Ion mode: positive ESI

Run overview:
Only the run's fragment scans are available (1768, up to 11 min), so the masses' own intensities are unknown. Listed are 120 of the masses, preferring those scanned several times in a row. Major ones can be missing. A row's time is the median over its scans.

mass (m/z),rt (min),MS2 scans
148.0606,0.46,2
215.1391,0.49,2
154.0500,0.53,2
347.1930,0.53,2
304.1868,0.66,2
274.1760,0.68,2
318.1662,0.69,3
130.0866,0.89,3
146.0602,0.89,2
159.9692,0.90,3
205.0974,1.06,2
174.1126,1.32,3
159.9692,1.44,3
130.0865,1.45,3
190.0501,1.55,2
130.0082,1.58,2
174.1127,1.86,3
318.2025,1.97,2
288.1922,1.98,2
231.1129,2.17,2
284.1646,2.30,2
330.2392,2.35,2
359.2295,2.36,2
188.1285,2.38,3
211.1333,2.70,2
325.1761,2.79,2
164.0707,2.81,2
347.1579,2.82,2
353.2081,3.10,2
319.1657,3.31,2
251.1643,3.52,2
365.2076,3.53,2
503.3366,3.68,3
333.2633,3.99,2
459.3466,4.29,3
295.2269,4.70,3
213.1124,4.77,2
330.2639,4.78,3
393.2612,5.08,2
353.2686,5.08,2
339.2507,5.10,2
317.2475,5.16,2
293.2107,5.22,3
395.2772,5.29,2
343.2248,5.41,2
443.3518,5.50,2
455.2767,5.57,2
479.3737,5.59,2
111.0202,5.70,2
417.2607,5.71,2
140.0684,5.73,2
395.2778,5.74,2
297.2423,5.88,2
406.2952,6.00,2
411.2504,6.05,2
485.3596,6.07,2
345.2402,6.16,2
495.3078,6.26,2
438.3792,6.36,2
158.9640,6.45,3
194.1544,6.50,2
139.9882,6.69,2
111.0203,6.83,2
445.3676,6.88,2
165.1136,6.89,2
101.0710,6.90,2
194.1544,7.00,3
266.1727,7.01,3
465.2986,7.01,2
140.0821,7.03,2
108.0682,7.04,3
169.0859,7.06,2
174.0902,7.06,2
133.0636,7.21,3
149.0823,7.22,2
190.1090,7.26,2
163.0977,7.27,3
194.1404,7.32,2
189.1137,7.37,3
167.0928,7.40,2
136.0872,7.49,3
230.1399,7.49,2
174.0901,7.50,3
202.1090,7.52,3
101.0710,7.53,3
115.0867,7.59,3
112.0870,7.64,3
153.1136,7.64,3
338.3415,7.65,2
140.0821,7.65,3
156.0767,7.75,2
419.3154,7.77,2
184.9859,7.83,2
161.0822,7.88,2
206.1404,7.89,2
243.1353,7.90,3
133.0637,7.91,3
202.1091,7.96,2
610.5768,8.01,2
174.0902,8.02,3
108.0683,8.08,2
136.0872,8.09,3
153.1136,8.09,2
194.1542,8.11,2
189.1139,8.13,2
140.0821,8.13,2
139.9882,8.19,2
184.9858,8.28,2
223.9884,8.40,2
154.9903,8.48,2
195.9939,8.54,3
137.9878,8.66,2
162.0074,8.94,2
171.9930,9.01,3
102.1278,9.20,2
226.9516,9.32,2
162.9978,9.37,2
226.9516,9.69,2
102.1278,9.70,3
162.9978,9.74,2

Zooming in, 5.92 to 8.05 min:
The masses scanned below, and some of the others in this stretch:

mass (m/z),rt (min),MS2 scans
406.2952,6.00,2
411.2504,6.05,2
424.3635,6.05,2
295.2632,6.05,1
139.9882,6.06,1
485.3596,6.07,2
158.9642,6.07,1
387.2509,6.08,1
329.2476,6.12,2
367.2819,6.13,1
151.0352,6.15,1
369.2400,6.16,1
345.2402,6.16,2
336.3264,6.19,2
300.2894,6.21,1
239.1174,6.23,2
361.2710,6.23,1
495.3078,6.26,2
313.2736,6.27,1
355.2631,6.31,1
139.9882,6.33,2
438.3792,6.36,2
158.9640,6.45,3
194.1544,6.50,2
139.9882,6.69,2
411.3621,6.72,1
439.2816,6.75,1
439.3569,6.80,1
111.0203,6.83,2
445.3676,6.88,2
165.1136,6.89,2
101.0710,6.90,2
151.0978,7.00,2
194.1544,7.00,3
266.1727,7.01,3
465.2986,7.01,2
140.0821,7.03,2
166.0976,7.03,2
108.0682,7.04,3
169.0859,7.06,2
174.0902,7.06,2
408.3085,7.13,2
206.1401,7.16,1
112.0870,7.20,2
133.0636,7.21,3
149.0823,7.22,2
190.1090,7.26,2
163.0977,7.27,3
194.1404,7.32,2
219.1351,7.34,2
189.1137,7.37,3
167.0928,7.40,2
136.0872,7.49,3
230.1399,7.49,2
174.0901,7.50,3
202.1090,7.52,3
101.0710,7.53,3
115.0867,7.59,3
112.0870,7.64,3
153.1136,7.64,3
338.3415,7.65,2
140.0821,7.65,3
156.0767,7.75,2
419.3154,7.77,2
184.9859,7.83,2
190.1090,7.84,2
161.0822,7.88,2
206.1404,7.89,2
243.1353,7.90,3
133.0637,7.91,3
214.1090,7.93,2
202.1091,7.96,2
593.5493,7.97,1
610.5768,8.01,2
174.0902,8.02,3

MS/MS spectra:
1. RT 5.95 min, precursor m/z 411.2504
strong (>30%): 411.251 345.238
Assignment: The ion is C24H36NaO4+. This ion alone may not settle the call.

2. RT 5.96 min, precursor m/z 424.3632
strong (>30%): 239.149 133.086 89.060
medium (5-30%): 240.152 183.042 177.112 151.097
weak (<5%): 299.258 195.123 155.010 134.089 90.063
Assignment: Likely Laureth-5, CCCCCCCCCCCCOCCOCCOCCOCCOCCO or a close isomer (C22H46O6, [M+NH4]+). Class: Organooxygen compounds.
Peak assignments:
  239.149 = C10H23O6+ (loss of C12H27N)
  195.123 = C8H19O5+
  151.097 = C6H15O4+
Ranked candidates for C22H46O6 [M+NH4]+:
  Laureth-5, CCCCCCCCCCCCOCCOCCOCCOCCOCCO (0.49)
  CCCCCCCCCCC(C)OCCOCCOCCOCCOCCO (0.17)
  CCCCCCCCCC(CC)OCCOCCOCCOCCOCCO (0.09)
  CCCCCCCC(CCCC)OCCOCCOCCOCCOCCO (0.04)
  none of these (0.21)

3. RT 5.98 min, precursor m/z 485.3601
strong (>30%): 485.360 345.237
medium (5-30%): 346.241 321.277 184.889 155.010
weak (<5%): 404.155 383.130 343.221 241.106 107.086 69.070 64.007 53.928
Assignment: The ion is C29H50NaO4+. This ion alone may not settle the call.

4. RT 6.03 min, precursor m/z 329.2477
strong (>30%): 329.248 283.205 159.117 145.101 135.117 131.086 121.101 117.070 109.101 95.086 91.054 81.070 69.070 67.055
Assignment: Likely the lipid FA 22:5;O (C22H34O3, [M+H-H2O]+).
Peak assignments:
  329.248 = C22H33O2+ (precursor)
  283.205 = C20H27O+ (loss of C2H6O)
  159.117 = C12H15+ (loss of C10H18O2)
  145.101 = C11H13+ (loss of C11H20O2)
  135.117 = C10H15+ (loss of C12H18O2)
  131.086 = C10H11+ (loss of C12H22O2)
  121.101 = C9H13+
  117.070 = C9H9+
  109.101 = C8H13+
  95.086 = C7H11+
  91.054 = C7H7+
  81.070 = C6H9+
  69.070 = C5H9+
  67.055 = C5H7+

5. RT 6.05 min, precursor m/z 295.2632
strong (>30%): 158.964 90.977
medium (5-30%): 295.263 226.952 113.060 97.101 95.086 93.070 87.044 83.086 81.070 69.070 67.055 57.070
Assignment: Tentative composition C19H35O2+.

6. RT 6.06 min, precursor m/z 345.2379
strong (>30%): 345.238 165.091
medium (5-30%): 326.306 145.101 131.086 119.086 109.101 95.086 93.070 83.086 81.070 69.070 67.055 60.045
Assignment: Tentative formulas, best first: C17H33N2O5+, score 0.23. By mass alone: 145.101 C11H13+, 131.086 C10H11+, 119.086 C9H11+, 109.101 C8H13+, 95.086 C7H11+, 93.070 C7H9+, 83.086 C6H11+, 81.070 C6H9+, 69.070 C5H9+, 67.055 C5H7+, 60.045 C2H6NO+.

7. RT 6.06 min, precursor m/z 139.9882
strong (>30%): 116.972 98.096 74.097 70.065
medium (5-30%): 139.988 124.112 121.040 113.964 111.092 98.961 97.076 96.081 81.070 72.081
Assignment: Likely inorganic or metal-containing ion. A better scan would help confirm this.

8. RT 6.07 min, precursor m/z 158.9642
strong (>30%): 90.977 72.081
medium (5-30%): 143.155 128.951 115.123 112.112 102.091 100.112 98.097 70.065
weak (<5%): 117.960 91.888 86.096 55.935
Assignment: Not annotated.

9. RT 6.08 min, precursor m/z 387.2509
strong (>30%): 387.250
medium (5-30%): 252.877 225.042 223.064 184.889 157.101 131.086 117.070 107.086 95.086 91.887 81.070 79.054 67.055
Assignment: Tentative composition C22H36NaO4+.

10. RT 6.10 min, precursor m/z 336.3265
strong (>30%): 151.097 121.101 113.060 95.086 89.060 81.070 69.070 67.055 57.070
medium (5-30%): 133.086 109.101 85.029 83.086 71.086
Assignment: The ion is C22H42NO+. A better scan would help confirm this.
Peak assignments:
  121.101 = C9H13+
  109.101 = C8H13+
  95.086 = C7H11+
  83.086 = C6H11+
  81.070 = C6H9+
  71.086 = C5H11+
  69.070 = C5H9+
  67.055 = C5H7+
  57.070 = C4H9+

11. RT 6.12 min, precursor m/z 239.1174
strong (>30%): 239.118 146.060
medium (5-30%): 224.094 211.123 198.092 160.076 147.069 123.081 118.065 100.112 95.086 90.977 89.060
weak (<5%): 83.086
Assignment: Likely formula C15H14N2O ([M+H]+, ion C15H15N2O+). A better scan would help confirm this.
Peak assignments:
  239.118 = C15H15N2O+ (precursor)
  224.094 = C14H12N2O+•
  211.123 = C14H15N2+ (loss of CO)
  198.092 = C13H12NO+ (loss of C2H3N)
  160.076 = C10H10NO+ (loss of C5H5N)
  147.069 = C9H9NO+•
  146.060 = C9H8NO+ (loss of C6H7N)
  123.081 = C8H11O+ (loss of C7H4N2)
  118.065 = C8H8N+ (loss of C7H7NO)
  95.086 = C7H11+ (loss of C8H4N2O)

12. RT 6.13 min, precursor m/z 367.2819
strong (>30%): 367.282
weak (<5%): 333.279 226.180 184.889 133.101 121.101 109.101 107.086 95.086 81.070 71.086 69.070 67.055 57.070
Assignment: Likely formula C20H40O4 ([M+Na]+, ion C20H40NaO4+). This ion alone may not settle the call.
Peak assignments:
  367.282 = C20H40NaO4+ (precursor)
  133.101 = C10H13+
  121.101 = C9H13+
  109.101 = C8H13+
  107.086 = C8H11+
  95.086 = C7H11+
  81.070 = C6H9+
  71.086 = C5H11+
  69.070 = C5H9+
  67.055 = C5H7+
  57.070 = C4H9+

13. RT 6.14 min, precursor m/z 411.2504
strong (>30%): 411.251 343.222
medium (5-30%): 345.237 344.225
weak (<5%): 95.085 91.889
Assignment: The ion is C24H36NaO4+. This ion alone may not settle the call.

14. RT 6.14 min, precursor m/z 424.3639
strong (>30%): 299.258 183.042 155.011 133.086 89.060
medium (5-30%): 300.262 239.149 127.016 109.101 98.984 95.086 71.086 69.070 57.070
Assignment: The ion is C22H50NO6+. Some main peaks are unassigned, so the spectrum may be mixed.

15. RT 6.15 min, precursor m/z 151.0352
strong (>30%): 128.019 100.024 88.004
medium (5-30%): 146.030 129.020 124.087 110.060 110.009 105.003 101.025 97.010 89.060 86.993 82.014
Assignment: Reads as magnesium adduct ion (MgC5H7N2O2+). A better scan would help confirm this.

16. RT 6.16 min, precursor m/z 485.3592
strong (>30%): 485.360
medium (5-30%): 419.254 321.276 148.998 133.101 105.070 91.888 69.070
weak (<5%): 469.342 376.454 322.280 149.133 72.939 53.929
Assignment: Tentative composition C29H50NaO4+. This ion alone may not settle the call.
Peak assignments:
  485.360 = C29H50NaO4+ (precursor)
  321.276 = C19H38NaO2+ (loss of C10H12O2)
  149.133 = C11H17+
  133.101 = C10H13+
  105.070 = C8H9+
  69.070 = C5H9+

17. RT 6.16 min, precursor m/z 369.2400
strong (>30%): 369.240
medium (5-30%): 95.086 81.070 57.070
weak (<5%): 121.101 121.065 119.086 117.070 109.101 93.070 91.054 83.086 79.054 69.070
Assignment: Likely formula C22H34O3 ([M+Na]+, ion C22H34NaO3+).
Peak assignments:
  369.240 = C22H34NaO3+ (precursor)
  121.101 = C9H13+
  121.065 = C8H9O+
  119.086 = C9H11+
  117.070 = C9H9+
  109.101 = C8H13+
  95.086 = C7H11+
  93.070 = C7H9+
  91.054 = C7H7+
  83.086 = C6H11+
  81.070 = C6H9+
  79.054 = C6H7+
  69.070 = C5H9+
  57.070 = C4H9+
Ranked candidates for C22H34O3 [M+Na]+:
  Ginkgolic acid, CCCCCCC=CCCCCCCCc1cccc(O)c1C(=O)O (0.18)
  none of these (0.82)

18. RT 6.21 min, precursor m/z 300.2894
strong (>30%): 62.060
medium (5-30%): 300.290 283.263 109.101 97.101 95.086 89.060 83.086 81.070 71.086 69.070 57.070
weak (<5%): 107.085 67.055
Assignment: Level 3: NAE 16:0 | C18H37NO2 | [M+H]+.
Peak assignments:
  300.290 = C18H38NO2+ (precursor)
  283.263 = C18H35O2+ (loss of NH3)
  109.101 = C8H13+
  107.085 = C8H11+
  97.101 = C7H13+
  95.086 = C7H11+
  83.086 = C6H11+
  81.070 = C6H9+
  71.086 = C5H11+
  69.070 = C5H9+
  67.055 = C5H7+
  62.060 = C2H8NO+
  57.070 = C4H9+

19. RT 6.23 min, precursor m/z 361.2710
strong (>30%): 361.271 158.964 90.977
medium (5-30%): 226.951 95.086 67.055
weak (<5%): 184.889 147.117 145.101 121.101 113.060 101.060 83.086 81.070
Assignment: The ion is C21H38NaO3+. This ion alone may not settle the call. Some main peaks are unassigned, so the spectrum may be mixed.

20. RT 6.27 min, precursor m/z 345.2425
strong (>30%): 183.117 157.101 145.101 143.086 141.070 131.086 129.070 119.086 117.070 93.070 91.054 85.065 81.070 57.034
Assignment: The ion is C22H33O3+.
Peak assignments:
  183.117 = C14H15+ (loss of C8H18O3)
  157.101 = C12H13+ (loss of C10H20O3)
  145.101 = C11H13+
  143.086 = C11H11+
  141.070 = C11H9+
  131.086 = C10H11+
  129.070 = C10H9+
  119.086 = C9H11+
  117.070 = C9H9+
  93.070 = C7H9+
  91.054 = C7H7+
  85.065 = C5H9O+
  81.070 = C6H9+
  57.034 = C3H5O+

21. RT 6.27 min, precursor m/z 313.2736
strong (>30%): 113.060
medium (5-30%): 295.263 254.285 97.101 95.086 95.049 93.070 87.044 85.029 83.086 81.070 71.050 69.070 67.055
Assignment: The ion is C19H37O3+.
Peak assignments:
  295.263 = C19H35O2+ (loss of H2O)
  113.060 = C6H9O2+
  97.101 = C7H13+
  95.086 = C7H11+
  95.049 = C6H7O+
  93.070 = C7H9+
  87.044 = C4H7O2+
  85.029 = C4H5O2+
  83.086 = C6H11+
  81.070 = C6H9+
  71.050 = C4H7O+
  69.070 = C5H9+
  67.055 = C5H7+

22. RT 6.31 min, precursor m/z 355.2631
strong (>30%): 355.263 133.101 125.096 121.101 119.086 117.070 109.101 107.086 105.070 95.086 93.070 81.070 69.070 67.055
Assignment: Tentative composition C24H35O2+.
Peak assignments:
  355.263 = C24H35O2+ (precursor)
  133.101 = C10H13+
  125.096 = C8H13O+
  121.101 = C9H13+
  119.086 = C9H11+
  117.070 = C9H9+
  109.101 = C8H13+
  107.086 = C8H11+
  105.070 = C8H9+
  95.086 = C7H11+
  93.070 = C7H9+
  81.070 = C6H9+
  69.070 = C5H9+
  67.055 = C5H7+

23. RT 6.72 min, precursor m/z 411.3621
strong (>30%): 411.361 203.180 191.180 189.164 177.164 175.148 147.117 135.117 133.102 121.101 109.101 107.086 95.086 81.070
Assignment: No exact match. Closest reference: Katonic acid methyl ester, COC(=O)C1(C)CCC2(C)CCC3(C)C(=CCC4C5(C)CCC(O)C(C)(C)C5CCC43C)C2C1 ([M+H-H2O]+ 453.3727), shifted by -42.0106 (-C2H2O). 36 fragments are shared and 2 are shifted. That gives C29H47O+. The link is tentative.
Peak assignments:
  411.361 = C29H47O+ (precursor)
  203.180 = C15H23+
  191.180 = C14H23+
  189.164 = C14H21+
  177.164 = C13H21+
  175.148 = C13H19+
  147.117 = C11H15+
  135.117 = C10H15+
  133.102 = C10H13+
  121.101 = C9H13+
  109.101 = C8H13+
  107.086 = C8H11+
  95.086 = C7H11+
  81.070 = C6H9+

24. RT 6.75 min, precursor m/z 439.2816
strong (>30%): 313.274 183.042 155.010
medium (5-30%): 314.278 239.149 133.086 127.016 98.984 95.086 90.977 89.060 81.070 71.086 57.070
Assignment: Likely formula C21H43O7P ([M+H]+, ion C21H44O7P+). Class: Glycerophospholipids.
Peak assignments:
  313.274 = C19H37O3+ (loss of C2H7O4P)
  183.042 = C5H12O5P+
  155.010 = C3H8O5P+
  133.086 = C6H13O3+
  127.016 = C2H8O4P+
  98.984 = H4O4P+
  95.086 = C7H11+
  89.060 = C4H9O2+
  81.070 = C6H9+
  71.086 = C5H11+
  57.070 = C4H9+
Ranked candidates for C21H43O7P [M+H]+:
  CCCCCCCCCCCCCCCC(=O)OCC(O)COP(=O)(O)OCC (0.48)
  CCCCCCCCCCCCCCCC(=O)OCC(O)COP(=O)(OC)OC (0.10)
  none of these (0.42)

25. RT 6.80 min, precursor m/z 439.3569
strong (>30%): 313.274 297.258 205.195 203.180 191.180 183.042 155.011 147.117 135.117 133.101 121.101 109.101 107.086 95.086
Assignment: The ion is C30H47O2+.
Peak assignments:
  297.258 = C22H33+ (loss of C8H14O2)
  205.195 = C15H25+
  203.180 = C15H23+
  191.180 = C14H23+
  147.117 = C11H15+
  135.117 = C10H15+
  133.101 = C10H13+
  121.101 = C9H13+
  109.101 = C8H13+
  107.086 = C8H11+
  95.086 = C7H11+

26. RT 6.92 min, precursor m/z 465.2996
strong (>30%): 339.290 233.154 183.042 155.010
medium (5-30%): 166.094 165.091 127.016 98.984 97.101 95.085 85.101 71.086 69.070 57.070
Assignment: Likely formula C23H45O7P ([M+H]+, ion C23H46O7P+). Class: Glycerophospholipids.
Peak assignments:
  339.290 = C21H39O3+ (loss of C2H7O4P)
  233.154 = C15H21O2+
  183.042 = C5H12O5P+
  165.091 = C10H13O2+
  155.010 = C3H8O5P+
  127.016 = C2H8O4P+
  98.984 = H4O4P+
  97.101 = C7H13+
  95.085 = C7H11+
  85.101 = C6H13+
  71.086 = C5H11+
  69.070 = C5H9+
  57.070 = C4H9+
Ranked candidates for C23H45O7P [M+H]+:
  CCCCCCCCC=CCCCCCCCC(=O)OCC(O)COP(=O)(O)OCC (0.51)
  CCCCCCCCC=CCCCCCCCC(=O)OCC(O)COP(=O)(OC)OC (0.10)
  none of these (0.39)

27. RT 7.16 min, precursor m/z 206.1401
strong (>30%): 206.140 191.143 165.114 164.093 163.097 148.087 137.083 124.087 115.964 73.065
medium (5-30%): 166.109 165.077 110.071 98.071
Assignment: The ion is C10H16N5+. This ion alone may not settle the call.
Peak assignments:
  206.140 = C10H16N5+ (precursor)
  166.109 = C7H12N5+ (loss of C3H4)
  165.114 = C8H13N4+ (loss of C2H3N)
  164.093 = C7H10N5+ (loss of C3H6)
  163.097 = C8H11N4+ (loss of C2H5N)
  148.087 = C8H10N3+ (loss of C2H6N2)
  137.083 = C6H9N4+ (loss of C4H7N)
  124.087 = C6H10N3+ (loss of C4H6N2)
  110.071 = C5H8N3+ (loss of C5H8N2)
  98.071 = C4H8N3+ (loss of C6H8N2)

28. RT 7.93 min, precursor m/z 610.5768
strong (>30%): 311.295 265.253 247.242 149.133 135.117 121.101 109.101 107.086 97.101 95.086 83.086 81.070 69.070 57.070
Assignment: Tentatively 2-[(Z)-octadec-9-enoyl]oxyethyl octadecanoate, CCCCCCCCC=CCCCCCCCC(=O)OCCOC(=O)CCCCCCCCCCCCCCCCC or a related isomer (C38H72O4, [M+NH4]+). Class: Fatty Acyls.
Peak assignments:
  311.295 = C20H39O2+
  265.253 = C18H33O+
  247.242 = C18H31+
  149.133 = C11H17+
  135.117 = C10H15+
  121.101 = C9H13+
  109.101 = C8H13+
  107.086 = C8H11+
  97.101 = C7H13+
  95.086 = C7H11+
  83.086 = C6H11+
  81.070 = C6H9+
  69.070 = C5H9+
  57.070 = C4H9+

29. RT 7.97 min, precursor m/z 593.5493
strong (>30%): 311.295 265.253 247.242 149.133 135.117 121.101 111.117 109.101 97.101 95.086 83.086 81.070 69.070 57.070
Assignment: Appears at about the same time as scan 28, and together they fit one molecule, C38H72O4, as [M+NH4]+ there and [M+H]+ here. That would make the ion C38H73O4+.
Peak assignments:
  311.295 = C20H39O2+
  265.253 = C18H33O+
  247.242 = C18H31+
  149.133 = C11H17+
  135.117 = C10H15+
  121.101 = C9H13+
  111.117 = C8H15+
  109.101 = C8H13+
  97.101 = C7H13+
  95.086 = C7H11+
  83.086 = C6H11+
  81.070 = C6H9+
  69.070 = C5H9+
  57.070 = C4H9+

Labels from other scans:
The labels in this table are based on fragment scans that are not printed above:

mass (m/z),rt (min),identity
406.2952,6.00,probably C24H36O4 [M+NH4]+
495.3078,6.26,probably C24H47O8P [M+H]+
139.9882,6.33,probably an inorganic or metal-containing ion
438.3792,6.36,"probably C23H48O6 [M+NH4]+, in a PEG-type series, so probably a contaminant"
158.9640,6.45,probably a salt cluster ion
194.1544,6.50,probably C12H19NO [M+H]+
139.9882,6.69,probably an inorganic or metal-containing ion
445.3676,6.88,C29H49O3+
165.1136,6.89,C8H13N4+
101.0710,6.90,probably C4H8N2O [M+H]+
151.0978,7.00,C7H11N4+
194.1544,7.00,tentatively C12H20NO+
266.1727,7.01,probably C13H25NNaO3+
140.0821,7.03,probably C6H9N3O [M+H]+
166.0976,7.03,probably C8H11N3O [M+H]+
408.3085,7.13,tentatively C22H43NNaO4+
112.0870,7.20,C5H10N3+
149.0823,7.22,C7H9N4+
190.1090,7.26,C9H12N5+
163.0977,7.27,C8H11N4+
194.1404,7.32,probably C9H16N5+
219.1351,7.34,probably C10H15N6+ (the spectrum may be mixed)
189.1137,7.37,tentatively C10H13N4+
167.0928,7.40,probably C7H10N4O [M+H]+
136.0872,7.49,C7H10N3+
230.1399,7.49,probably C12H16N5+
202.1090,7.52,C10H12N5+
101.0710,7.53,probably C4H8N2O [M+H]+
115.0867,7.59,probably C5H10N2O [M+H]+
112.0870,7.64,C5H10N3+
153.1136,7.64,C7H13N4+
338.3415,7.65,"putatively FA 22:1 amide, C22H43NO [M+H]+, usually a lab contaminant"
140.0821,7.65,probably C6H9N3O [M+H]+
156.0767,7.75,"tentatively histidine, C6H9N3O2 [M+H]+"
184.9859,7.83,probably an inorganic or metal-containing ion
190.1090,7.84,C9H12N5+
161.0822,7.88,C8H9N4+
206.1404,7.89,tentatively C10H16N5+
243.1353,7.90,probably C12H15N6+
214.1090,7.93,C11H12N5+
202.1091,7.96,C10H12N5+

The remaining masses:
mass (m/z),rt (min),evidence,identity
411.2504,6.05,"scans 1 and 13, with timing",probably [M+Na]+ of the molecule that gives 406.2952 (C24H36O4)
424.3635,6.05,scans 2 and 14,"likely Laureth-5 or an isomer, C22H46O6 [M+NH4]+, usually a lab contaminant"
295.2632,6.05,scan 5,tentatively C19H35O2+
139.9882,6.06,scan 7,probably an inorganic or metal-containing ion
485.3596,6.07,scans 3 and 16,probably C29H50NaO4+
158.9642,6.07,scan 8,unknown
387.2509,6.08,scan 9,tentatively C22H36NaO4+
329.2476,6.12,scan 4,"likely FA 22:5;O, C22H34O3 [M+H-H2O]+"
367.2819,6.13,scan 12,probably C20H40O4 [M+Na]+
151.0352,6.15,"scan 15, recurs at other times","probably a magnesium adduct ion (perhaps background, or a peak's tail)"
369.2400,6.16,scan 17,probably C22H34O3 [M+Na]+
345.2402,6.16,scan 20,C22H33O3+
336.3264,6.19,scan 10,probably C22H42NO+
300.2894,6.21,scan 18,"NAE 16:0, C18H37NO2 [M+H]+"
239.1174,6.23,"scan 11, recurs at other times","probably C15H14N2O [M+H]+ (perhaps background, or a peak's tail)"
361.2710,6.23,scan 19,probably C21H38NaO3+ (the spectrum may be mixed)
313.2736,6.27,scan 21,C19H37O3+
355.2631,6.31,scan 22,tentatively C24H35O2+
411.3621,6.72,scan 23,C29H47O+
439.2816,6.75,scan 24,probably C21H43O7P [M+H]+
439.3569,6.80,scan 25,C30H47O2+
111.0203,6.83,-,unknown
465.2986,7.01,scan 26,probably C23H45O7P [M+H]+
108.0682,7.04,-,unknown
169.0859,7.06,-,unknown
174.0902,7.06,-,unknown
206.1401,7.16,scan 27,probably C10H16N5+
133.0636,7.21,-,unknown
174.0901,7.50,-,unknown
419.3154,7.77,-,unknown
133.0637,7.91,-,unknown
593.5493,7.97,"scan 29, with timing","probably [M+H]+ of the molecule that gives 610.5768 (C38H72O4), usually a lab contaminant"
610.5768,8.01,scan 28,"tentatively 2-[(Z)-octadec-9-enoyl]oxyethyl octadecanoate or an isomer, C38H72O4 [M+NH4]+, usually a lab contaminant"
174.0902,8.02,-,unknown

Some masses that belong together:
- At 6.00 min, 2 masses probably come from one molecule, C24H36O4: 406.2952 [M+NH4]+ and 411.2504 [M+Na]+.
- At 8.01 min, 2 masses probably come from one molecule, tentatively 2-[(Z)-octadec-9-enoyl]oxyethyl octadecanoate or an isomer (C38H72O4), usually a lab contaminant: 610.5768 [M+NH4]+ and 593.5493 [M+H]+.